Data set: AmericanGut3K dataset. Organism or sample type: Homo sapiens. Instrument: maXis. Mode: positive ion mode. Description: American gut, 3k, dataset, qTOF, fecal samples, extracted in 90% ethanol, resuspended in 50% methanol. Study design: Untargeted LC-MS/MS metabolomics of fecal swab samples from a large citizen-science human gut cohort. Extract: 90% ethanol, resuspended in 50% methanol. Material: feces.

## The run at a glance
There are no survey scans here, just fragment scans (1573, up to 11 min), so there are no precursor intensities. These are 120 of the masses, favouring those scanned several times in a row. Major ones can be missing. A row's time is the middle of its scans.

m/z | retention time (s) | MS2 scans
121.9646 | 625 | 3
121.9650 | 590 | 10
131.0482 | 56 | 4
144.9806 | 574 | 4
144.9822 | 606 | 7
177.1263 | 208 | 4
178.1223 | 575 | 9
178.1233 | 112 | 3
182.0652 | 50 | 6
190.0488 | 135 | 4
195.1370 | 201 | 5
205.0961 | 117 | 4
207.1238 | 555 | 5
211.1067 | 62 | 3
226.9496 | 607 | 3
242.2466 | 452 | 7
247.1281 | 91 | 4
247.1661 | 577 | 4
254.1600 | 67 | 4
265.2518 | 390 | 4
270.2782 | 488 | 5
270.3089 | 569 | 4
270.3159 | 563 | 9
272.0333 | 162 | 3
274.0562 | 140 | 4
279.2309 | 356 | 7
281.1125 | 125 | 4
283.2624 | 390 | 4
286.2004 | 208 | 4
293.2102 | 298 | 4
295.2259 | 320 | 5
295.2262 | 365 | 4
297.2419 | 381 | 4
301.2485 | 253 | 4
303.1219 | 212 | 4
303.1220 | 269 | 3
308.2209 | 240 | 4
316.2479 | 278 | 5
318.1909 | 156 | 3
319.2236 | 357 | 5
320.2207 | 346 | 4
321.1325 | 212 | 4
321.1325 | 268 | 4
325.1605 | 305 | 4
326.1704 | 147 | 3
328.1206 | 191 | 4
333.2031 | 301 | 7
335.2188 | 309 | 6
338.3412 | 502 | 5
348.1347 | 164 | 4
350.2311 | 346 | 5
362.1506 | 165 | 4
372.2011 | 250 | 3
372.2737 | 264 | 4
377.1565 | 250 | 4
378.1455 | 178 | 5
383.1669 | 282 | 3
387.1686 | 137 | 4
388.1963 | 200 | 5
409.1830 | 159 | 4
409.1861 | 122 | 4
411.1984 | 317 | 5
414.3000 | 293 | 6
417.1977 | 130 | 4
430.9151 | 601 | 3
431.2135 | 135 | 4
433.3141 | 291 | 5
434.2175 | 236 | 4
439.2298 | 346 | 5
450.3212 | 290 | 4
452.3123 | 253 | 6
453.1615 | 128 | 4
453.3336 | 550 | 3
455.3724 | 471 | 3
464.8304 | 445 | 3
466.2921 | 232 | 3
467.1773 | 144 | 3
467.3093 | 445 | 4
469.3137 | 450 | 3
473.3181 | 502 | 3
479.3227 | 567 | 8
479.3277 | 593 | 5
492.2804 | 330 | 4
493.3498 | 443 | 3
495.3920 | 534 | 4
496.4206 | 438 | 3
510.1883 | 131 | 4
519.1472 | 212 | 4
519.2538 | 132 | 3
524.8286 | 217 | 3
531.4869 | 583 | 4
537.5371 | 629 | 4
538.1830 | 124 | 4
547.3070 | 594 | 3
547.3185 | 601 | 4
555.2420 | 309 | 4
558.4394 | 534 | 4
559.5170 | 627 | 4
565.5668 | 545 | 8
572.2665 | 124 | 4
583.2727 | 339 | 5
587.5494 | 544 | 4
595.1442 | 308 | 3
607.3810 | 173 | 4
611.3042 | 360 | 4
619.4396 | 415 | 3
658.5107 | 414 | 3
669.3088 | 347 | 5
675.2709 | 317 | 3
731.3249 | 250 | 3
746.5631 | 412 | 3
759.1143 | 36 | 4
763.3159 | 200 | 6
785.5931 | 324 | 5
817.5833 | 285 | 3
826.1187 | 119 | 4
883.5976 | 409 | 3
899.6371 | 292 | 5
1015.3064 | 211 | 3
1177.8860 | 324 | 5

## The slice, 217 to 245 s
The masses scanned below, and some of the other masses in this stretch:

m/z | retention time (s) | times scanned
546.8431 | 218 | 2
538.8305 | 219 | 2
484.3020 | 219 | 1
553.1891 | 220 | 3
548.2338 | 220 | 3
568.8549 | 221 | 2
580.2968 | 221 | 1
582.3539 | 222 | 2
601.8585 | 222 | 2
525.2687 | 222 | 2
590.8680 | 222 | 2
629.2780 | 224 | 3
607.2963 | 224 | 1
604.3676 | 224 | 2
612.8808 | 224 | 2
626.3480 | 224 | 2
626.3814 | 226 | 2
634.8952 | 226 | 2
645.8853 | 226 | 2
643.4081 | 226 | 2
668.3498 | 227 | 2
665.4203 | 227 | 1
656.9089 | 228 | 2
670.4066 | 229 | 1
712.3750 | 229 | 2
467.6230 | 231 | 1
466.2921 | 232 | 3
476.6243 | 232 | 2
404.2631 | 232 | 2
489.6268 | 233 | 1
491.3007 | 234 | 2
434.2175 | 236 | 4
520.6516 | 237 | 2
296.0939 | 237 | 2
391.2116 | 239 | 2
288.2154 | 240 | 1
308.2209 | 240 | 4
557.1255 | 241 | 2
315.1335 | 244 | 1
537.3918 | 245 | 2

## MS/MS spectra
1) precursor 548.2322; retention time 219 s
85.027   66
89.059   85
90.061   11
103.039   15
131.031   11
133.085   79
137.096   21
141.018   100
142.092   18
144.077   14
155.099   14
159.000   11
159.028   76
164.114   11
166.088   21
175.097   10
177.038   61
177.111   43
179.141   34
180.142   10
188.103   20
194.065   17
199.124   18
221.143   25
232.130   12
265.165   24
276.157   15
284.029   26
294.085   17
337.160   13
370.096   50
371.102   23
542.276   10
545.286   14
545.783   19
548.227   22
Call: Tentative composition C24H38NO13+.
Peaks:
  548.227: precursor
  370.096: C12H20NO12+ (C12H18O lost)
  284.029: C15H8O6+•
  276.157: C16H22NO3+
  265.165: C15H23NO3+•
  194.065: C6H12NO6+
  179.141: C12H19O+
  177.111: C8H17O4+
  177.038: C6H9O6+
  175.097: C11H13NO+•
  159.028: C6H7O5+
  137.096: C9H13O+
  133.085: C6H13O3+
  103.039: C4H7O3+
  89.059: C4H9O2+
  85.027: C4H5O2+

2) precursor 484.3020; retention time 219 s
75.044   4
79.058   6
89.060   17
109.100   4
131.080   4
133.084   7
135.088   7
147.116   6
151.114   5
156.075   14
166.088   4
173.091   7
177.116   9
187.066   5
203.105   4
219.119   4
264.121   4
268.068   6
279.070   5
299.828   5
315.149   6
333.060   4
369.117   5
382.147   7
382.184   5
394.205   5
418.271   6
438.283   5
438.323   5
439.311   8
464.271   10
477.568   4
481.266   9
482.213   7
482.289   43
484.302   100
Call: Low-mass fragments fit 156.075 C6H10N3O2+, 147.116 C11H15+, 131.080 C5H11N2O2+, 109.100 C8H13+, 89.060 C4H9O2+, 75.044 C3H7O2+.

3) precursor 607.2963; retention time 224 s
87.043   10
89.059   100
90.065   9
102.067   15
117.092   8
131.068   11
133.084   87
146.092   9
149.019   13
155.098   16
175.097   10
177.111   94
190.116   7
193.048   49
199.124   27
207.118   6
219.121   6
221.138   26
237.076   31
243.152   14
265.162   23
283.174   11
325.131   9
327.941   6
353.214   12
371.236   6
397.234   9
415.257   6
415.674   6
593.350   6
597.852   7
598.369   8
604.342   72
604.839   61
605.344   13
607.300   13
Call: Likely formula C28H46O14 ([M+H]+, ion C28H47O14+). Class: Benzene and substituted derivatives.
Ranked candidates for C28H46O14 [M+H]+:
  O=C(O)c1ccccc1C(=O)OCCOCCOCCOCCOCCOCCOCCOCCOCCOCCO (in silico), p=7%
  O=C(OCCOCCOCCOCCOCCO)c1ccc(C(=O)OCCOCCOCCOCCOCCO)cc1, p=4%
  O=C(OCCOCCOCCOCCOCCO)c1ccccc1C(=O)OCCOCCOCCOCCOCCO (in silico), p=3%
  other, p=86%
Peaks:
  397.234: C25H33O4+
  353.214: C16H33O8+
  283.174: C12H27O7+
  265.162: C12H25O6+
  221.138: C10H21O5+
  219.121: C10H19O5+
  193.048: C10H9O4+
  177.111: C8H17O4+
  133.084: C6H13O3+
  89.059: C4H9O2+
  87.043: C4H7O2+

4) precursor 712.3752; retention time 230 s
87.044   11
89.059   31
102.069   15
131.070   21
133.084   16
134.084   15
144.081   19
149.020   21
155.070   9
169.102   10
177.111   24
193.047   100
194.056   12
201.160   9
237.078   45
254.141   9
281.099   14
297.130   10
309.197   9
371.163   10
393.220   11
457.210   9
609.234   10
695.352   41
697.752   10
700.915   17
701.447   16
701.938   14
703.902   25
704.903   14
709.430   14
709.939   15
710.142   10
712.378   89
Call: Low-mass fragments fit 155.070 C8H11O3+, 144.081 C10H10N+, 131.070 C6H11O3+, 89.059 C4H9O2+, 87.044 C4H7O2+.

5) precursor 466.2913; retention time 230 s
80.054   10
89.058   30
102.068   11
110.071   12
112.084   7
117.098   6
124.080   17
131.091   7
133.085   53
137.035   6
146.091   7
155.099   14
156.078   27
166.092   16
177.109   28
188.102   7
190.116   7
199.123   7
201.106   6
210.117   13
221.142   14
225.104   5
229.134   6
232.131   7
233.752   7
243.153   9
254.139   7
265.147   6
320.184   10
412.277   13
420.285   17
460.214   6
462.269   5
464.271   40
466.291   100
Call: Precursor loses CH2O2 to 420.285. Low-mass fragments fit 146.091 C5H12N3O2+, 133.085 C6H13O3+, 89.058 C4H9O2+.

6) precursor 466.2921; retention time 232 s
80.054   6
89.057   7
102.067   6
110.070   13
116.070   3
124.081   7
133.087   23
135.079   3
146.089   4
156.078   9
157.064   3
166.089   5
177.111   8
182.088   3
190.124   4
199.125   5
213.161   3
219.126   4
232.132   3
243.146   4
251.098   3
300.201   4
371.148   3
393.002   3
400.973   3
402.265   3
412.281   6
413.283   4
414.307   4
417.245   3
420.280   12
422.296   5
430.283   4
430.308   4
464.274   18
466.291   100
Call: The ion is C27H41NNaO4+. This ion alone may not settle the call.

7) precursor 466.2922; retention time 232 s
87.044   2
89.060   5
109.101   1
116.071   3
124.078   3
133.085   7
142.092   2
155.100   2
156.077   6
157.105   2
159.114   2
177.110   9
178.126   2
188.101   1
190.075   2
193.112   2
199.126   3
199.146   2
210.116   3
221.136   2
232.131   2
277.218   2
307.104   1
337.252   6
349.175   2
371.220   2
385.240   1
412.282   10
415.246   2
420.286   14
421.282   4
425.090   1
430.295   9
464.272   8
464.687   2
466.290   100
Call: Likely formula C27H41NO4 ([M+Na]+, ion C27H41NNaO4+). This ion alone may not settle the call.
Peaks:
  466.290: precursor
  430.295: C26H40NO4+ (CHNa lost)
  420.286: C26H39NNaO2+ (CH2O2 lost)
  371.220: C23H31O4+ (C4H10NNa lost)
  349.175: C21H26NaO3+ (C6H15NO lost)
  337.252: C24H33O+ (C3H8NNaO3 lost)
  232.131: C14H18NO2+
  156.077: C9H11NNa+
  116.071: C5H10NO2+
  109.101: C8H13+
  87.044: C4H7O2+

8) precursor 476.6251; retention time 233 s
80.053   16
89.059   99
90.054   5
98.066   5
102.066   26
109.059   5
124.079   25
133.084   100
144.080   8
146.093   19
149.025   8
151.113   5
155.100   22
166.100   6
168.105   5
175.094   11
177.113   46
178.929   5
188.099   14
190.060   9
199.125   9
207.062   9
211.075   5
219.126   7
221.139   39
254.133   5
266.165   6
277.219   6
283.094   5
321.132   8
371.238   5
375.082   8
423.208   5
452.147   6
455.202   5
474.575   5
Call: Low-mass fragments fit 144.080 C10H10N+, 89.059 C4H9O2+.

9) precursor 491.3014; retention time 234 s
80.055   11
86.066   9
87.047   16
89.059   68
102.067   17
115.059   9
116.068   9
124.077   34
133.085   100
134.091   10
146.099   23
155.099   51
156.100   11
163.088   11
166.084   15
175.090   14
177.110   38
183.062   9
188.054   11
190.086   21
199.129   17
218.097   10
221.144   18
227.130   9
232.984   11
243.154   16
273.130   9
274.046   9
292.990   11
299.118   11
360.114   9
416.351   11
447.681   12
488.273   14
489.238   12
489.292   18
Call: Tentative composition C28H43O7+. A better scan would help confirm this. Some main peaks are unassigned, so the spectrum may be mixed.

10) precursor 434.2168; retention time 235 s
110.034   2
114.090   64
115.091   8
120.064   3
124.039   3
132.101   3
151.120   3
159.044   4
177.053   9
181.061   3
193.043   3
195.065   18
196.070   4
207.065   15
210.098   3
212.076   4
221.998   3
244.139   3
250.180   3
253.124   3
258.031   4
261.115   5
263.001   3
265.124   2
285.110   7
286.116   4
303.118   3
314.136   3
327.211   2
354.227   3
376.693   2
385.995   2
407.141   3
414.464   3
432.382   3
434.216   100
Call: C23H31NO7, [M+H]+: mycophenolate mofetil or an isomer (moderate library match). COc1c(C)c2c(c(O)c1CC=C(C)CCC(=O)OCCN1CCOCC1)C(=O)OC2. (Organoheterocyclic compounds > Isocoumarans).
Peaks:
  434.216: precursor
  285.110: C17H17O4+ (C6H15NO3 lost)
  207.065: C11H11O4+
  195.065: C10H11O4+
  177.053: C10H9O3+
  159.044: C10H7O2+
  132.101: C6H14NO2+
  114.090: C6H12NO+

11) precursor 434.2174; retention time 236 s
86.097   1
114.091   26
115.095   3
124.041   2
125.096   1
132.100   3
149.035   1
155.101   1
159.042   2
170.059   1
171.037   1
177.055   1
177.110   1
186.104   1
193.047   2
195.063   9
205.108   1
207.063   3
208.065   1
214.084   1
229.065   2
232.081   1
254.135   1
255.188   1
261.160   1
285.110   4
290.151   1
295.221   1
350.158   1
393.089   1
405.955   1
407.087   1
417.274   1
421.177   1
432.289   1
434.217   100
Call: [M+H]+ of C23H31NO7; probably mycophenolate mofetil, COc1c(C)c2c(c(O)c1CC=C(C)CCC(=O)OCCN1CCOCC1)C(=O)OC2 or a near isomer. A better scan would help confirm this.
Ranked candidates for C23H31NO7 [M+H]+:
  mycophenolate mofetil, COc1c(C)c2c(c(O)c1CC=C(C)CCC(=O)OCCN1CCOCC1)C(=O)OC2, p=29%
  COc1c(O)c2c(c(C)c1CC=C(C)CCC(=O)OCCN1CCOCC1)COC2=O, p=16%
  COc1c(C)c2c(c(O)c1CC=C(C)CCC(=O)OCCN1CCOCC1)C(=O)CO2, p=6%
  COc1c(C)c2c(c(O)c1CC=C(C)CCC(=O)OC(C)N1CCOCC1)C(=O)OC2, p=5%
  other, p=44%
Peaks:
  434.217: precursor
  290.151: C20H20NO+
  285.110: C17H17O4+ (C6H15NO3 lost)
  232.081: C9H14NO6+
  195.063: C10H11O4+
  177.055: C10H9O3+
  114.091: C6H12NO+
  86.097: C5H12N+

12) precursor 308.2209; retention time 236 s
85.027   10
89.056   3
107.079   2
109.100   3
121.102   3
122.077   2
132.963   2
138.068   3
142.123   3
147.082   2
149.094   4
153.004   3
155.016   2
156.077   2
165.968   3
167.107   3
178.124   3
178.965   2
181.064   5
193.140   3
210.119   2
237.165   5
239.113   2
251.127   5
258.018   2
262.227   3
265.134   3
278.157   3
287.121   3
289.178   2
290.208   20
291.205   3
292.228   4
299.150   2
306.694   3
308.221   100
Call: Tentative composition C18H30NO3+.

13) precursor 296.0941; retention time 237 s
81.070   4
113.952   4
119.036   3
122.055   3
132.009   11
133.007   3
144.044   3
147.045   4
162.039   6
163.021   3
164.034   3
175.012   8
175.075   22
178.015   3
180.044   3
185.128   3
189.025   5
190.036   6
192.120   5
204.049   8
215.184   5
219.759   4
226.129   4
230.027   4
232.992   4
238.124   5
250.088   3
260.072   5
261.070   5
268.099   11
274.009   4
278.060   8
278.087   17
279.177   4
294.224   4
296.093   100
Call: Precursor loses CO to 268.099, 2 H2O to 260.072, CH2O2 to 250.088. Low-mass fragments fit 81.070 C6H9+.

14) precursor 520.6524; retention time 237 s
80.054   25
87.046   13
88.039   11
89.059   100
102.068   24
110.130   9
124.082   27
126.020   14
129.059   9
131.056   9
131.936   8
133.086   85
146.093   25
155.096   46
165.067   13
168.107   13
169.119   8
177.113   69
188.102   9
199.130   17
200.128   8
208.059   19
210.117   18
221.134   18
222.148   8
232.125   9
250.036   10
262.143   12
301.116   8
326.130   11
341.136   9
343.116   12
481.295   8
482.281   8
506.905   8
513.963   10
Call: Low-mass fragments fit 133.086 C6H13O3+, 89.059 C4H9O2+, 88.039 C3H6NO2+.

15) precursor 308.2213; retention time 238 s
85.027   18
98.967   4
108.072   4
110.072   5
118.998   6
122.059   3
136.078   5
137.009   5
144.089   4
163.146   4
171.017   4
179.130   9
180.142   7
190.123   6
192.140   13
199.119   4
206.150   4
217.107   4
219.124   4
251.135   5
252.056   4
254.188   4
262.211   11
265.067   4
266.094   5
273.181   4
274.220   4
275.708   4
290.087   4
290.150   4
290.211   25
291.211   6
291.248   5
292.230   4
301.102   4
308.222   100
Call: Likely formula C18H29NO3 ([M+H]+, ion C18H30NO3+).

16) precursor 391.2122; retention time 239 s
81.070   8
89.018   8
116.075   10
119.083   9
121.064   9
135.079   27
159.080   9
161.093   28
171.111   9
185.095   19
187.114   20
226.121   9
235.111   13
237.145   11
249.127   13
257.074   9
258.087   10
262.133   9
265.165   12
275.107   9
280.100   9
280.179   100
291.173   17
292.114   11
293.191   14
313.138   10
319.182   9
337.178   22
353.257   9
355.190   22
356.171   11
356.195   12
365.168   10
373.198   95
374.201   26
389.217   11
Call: Likely formula C22H30O6 ([M+H]+, ion C22H31O6+). Class: Steroids and steroid derivatives. A better scan would help confirm this.
Ranked candidates for C22H30O6 [M+H]+:
  CC1CC2C(C(O)CC3(C)C2CCC3(O)C(=O)C(O)O)C2(C)C=CC(=O)C=C12, p=16%
  CC1(O)CC2C(C(O)CC3(C)C2CCC3(O)C(=O)CO)C2(C)C=CC(=O)C=C12, p=8%
  CC1CC2C(C(O)CC3(C)C2CC(O)C3(O)C(=O)CO)C2(C)C=CC(=O)C=C12, p=5%
  other, p=71%
Peaks:
  373.198: C22H29O5+ (H2O lost)
  356.195: C22H28O4+•
  355.190: C22H27O4+ (2 H2O lost)
  337.178: C22H25O3+ (3 H2O lost)
  291.173: C21H23O+
  280.179: C20H24O+•
  258.087: C15H14O4+•
  185.095: C13H13O+
  159.080: C11H11O+
  135.079: C9H11O+
  121.064: C8H9O+
  81.070: C6H9+

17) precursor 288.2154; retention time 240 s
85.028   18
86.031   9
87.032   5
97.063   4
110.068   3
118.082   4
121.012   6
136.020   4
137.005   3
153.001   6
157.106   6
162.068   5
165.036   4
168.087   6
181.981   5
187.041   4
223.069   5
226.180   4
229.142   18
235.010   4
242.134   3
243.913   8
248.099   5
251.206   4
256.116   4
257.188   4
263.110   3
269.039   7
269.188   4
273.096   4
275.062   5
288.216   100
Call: Tentative composition C15H30NO4+.

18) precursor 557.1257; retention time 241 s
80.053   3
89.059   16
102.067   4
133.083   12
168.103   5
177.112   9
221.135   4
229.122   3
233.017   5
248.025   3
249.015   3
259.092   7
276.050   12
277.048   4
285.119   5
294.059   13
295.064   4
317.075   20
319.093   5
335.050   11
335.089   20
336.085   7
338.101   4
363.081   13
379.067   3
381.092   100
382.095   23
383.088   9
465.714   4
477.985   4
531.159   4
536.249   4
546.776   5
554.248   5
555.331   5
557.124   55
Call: Precursor loses C6H8O6 to 381.092. Low-mass fragments fit 89.059 C4H9O2+.

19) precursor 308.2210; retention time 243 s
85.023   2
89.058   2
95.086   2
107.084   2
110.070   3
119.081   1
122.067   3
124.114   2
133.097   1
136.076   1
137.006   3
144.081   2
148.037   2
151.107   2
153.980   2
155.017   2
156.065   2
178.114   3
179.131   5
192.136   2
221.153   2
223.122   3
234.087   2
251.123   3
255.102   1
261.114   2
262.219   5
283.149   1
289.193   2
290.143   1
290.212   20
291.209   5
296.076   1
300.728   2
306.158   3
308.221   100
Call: Tentative composition C18H30NO3+.

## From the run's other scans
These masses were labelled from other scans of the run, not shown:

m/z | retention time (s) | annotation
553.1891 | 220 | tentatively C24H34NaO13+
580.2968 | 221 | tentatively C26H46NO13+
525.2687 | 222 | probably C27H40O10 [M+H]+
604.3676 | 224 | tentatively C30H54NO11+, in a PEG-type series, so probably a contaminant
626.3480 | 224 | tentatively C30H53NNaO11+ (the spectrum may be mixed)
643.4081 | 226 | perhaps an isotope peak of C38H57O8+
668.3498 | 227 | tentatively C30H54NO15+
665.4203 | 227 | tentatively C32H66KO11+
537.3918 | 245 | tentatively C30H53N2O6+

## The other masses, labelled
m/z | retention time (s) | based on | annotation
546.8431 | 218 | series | likely an ethoxylated polymer, one of a series with steps of C2H4O
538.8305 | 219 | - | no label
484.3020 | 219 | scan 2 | no label
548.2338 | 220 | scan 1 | tentatively C24H38NO13+
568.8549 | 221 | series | likely an ethoxylated polymer, one of a series with steps of C2H4O
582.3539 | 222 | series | likely an ethoxylated polymer, one of a series with steps of C2H4O
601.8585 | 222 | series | likely an ethoxylated polymer, one of a series with steps of C2H4O
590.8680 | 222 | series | likely an ethoxylated polymer, one of a series with steps of C2H4O
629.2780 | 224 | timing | probably [M+Na]+ of the molecule that gives 607.2963 (C28H46O14)
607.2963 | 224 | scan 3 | probably C28H46O14 [M+H]+
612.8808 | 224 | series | likely an ethoxylated polymer, one of a series with steps of C2H4O
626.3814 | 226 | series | likely an ethoxylated polymer, one of a series with steps of C2H4O
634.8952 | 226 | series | likely an ethoxylated polymer, one of a series with steps of C2H4O
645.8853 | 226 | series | likely an ethoxylated polymer, one of a series with steps of C2H4O
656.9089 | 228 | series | likely an ethoxylated polymer, one of a series with steps of C2H4O
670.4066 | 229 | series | likely an ethoxylated polymer, one of a series with steps of C2H4O
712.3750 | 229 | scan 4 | no label
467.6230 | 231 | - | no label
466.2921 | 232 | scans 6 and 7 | probably C27H41NO4 [M+Na]+
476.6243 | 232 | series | likely an ethoxylated polymer, one of a series with steps of C2H4O
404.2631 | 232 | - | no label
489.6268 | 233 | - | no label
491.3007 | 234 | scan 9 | tentatively C28H43O7+ (the spectrum may be mixed), in a PEG-type series, so probably a contaminant
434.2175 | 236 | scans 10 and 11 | likely mycophenolate mofetil or an isomer, C23H31NO7 [M+H]+
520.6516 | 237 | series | likely an ethoxylated polymer, one of a series with steps of C2H4O
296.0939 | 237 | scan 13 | no label
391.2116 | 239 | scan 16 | probably C22H30O6 [M+H]+
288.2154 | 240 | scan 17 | tentatively C15H30NO4+
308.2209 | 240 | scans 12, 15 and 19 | probably C18H29NO3 [M+H]+
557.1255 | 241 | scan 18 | no label
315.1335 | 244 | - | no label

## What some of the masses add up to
- At 224 s, 2 masses probably come from one molecule, C28H46O14: 607.2963 [M+H]+ and 629.2780 [M+Na]+.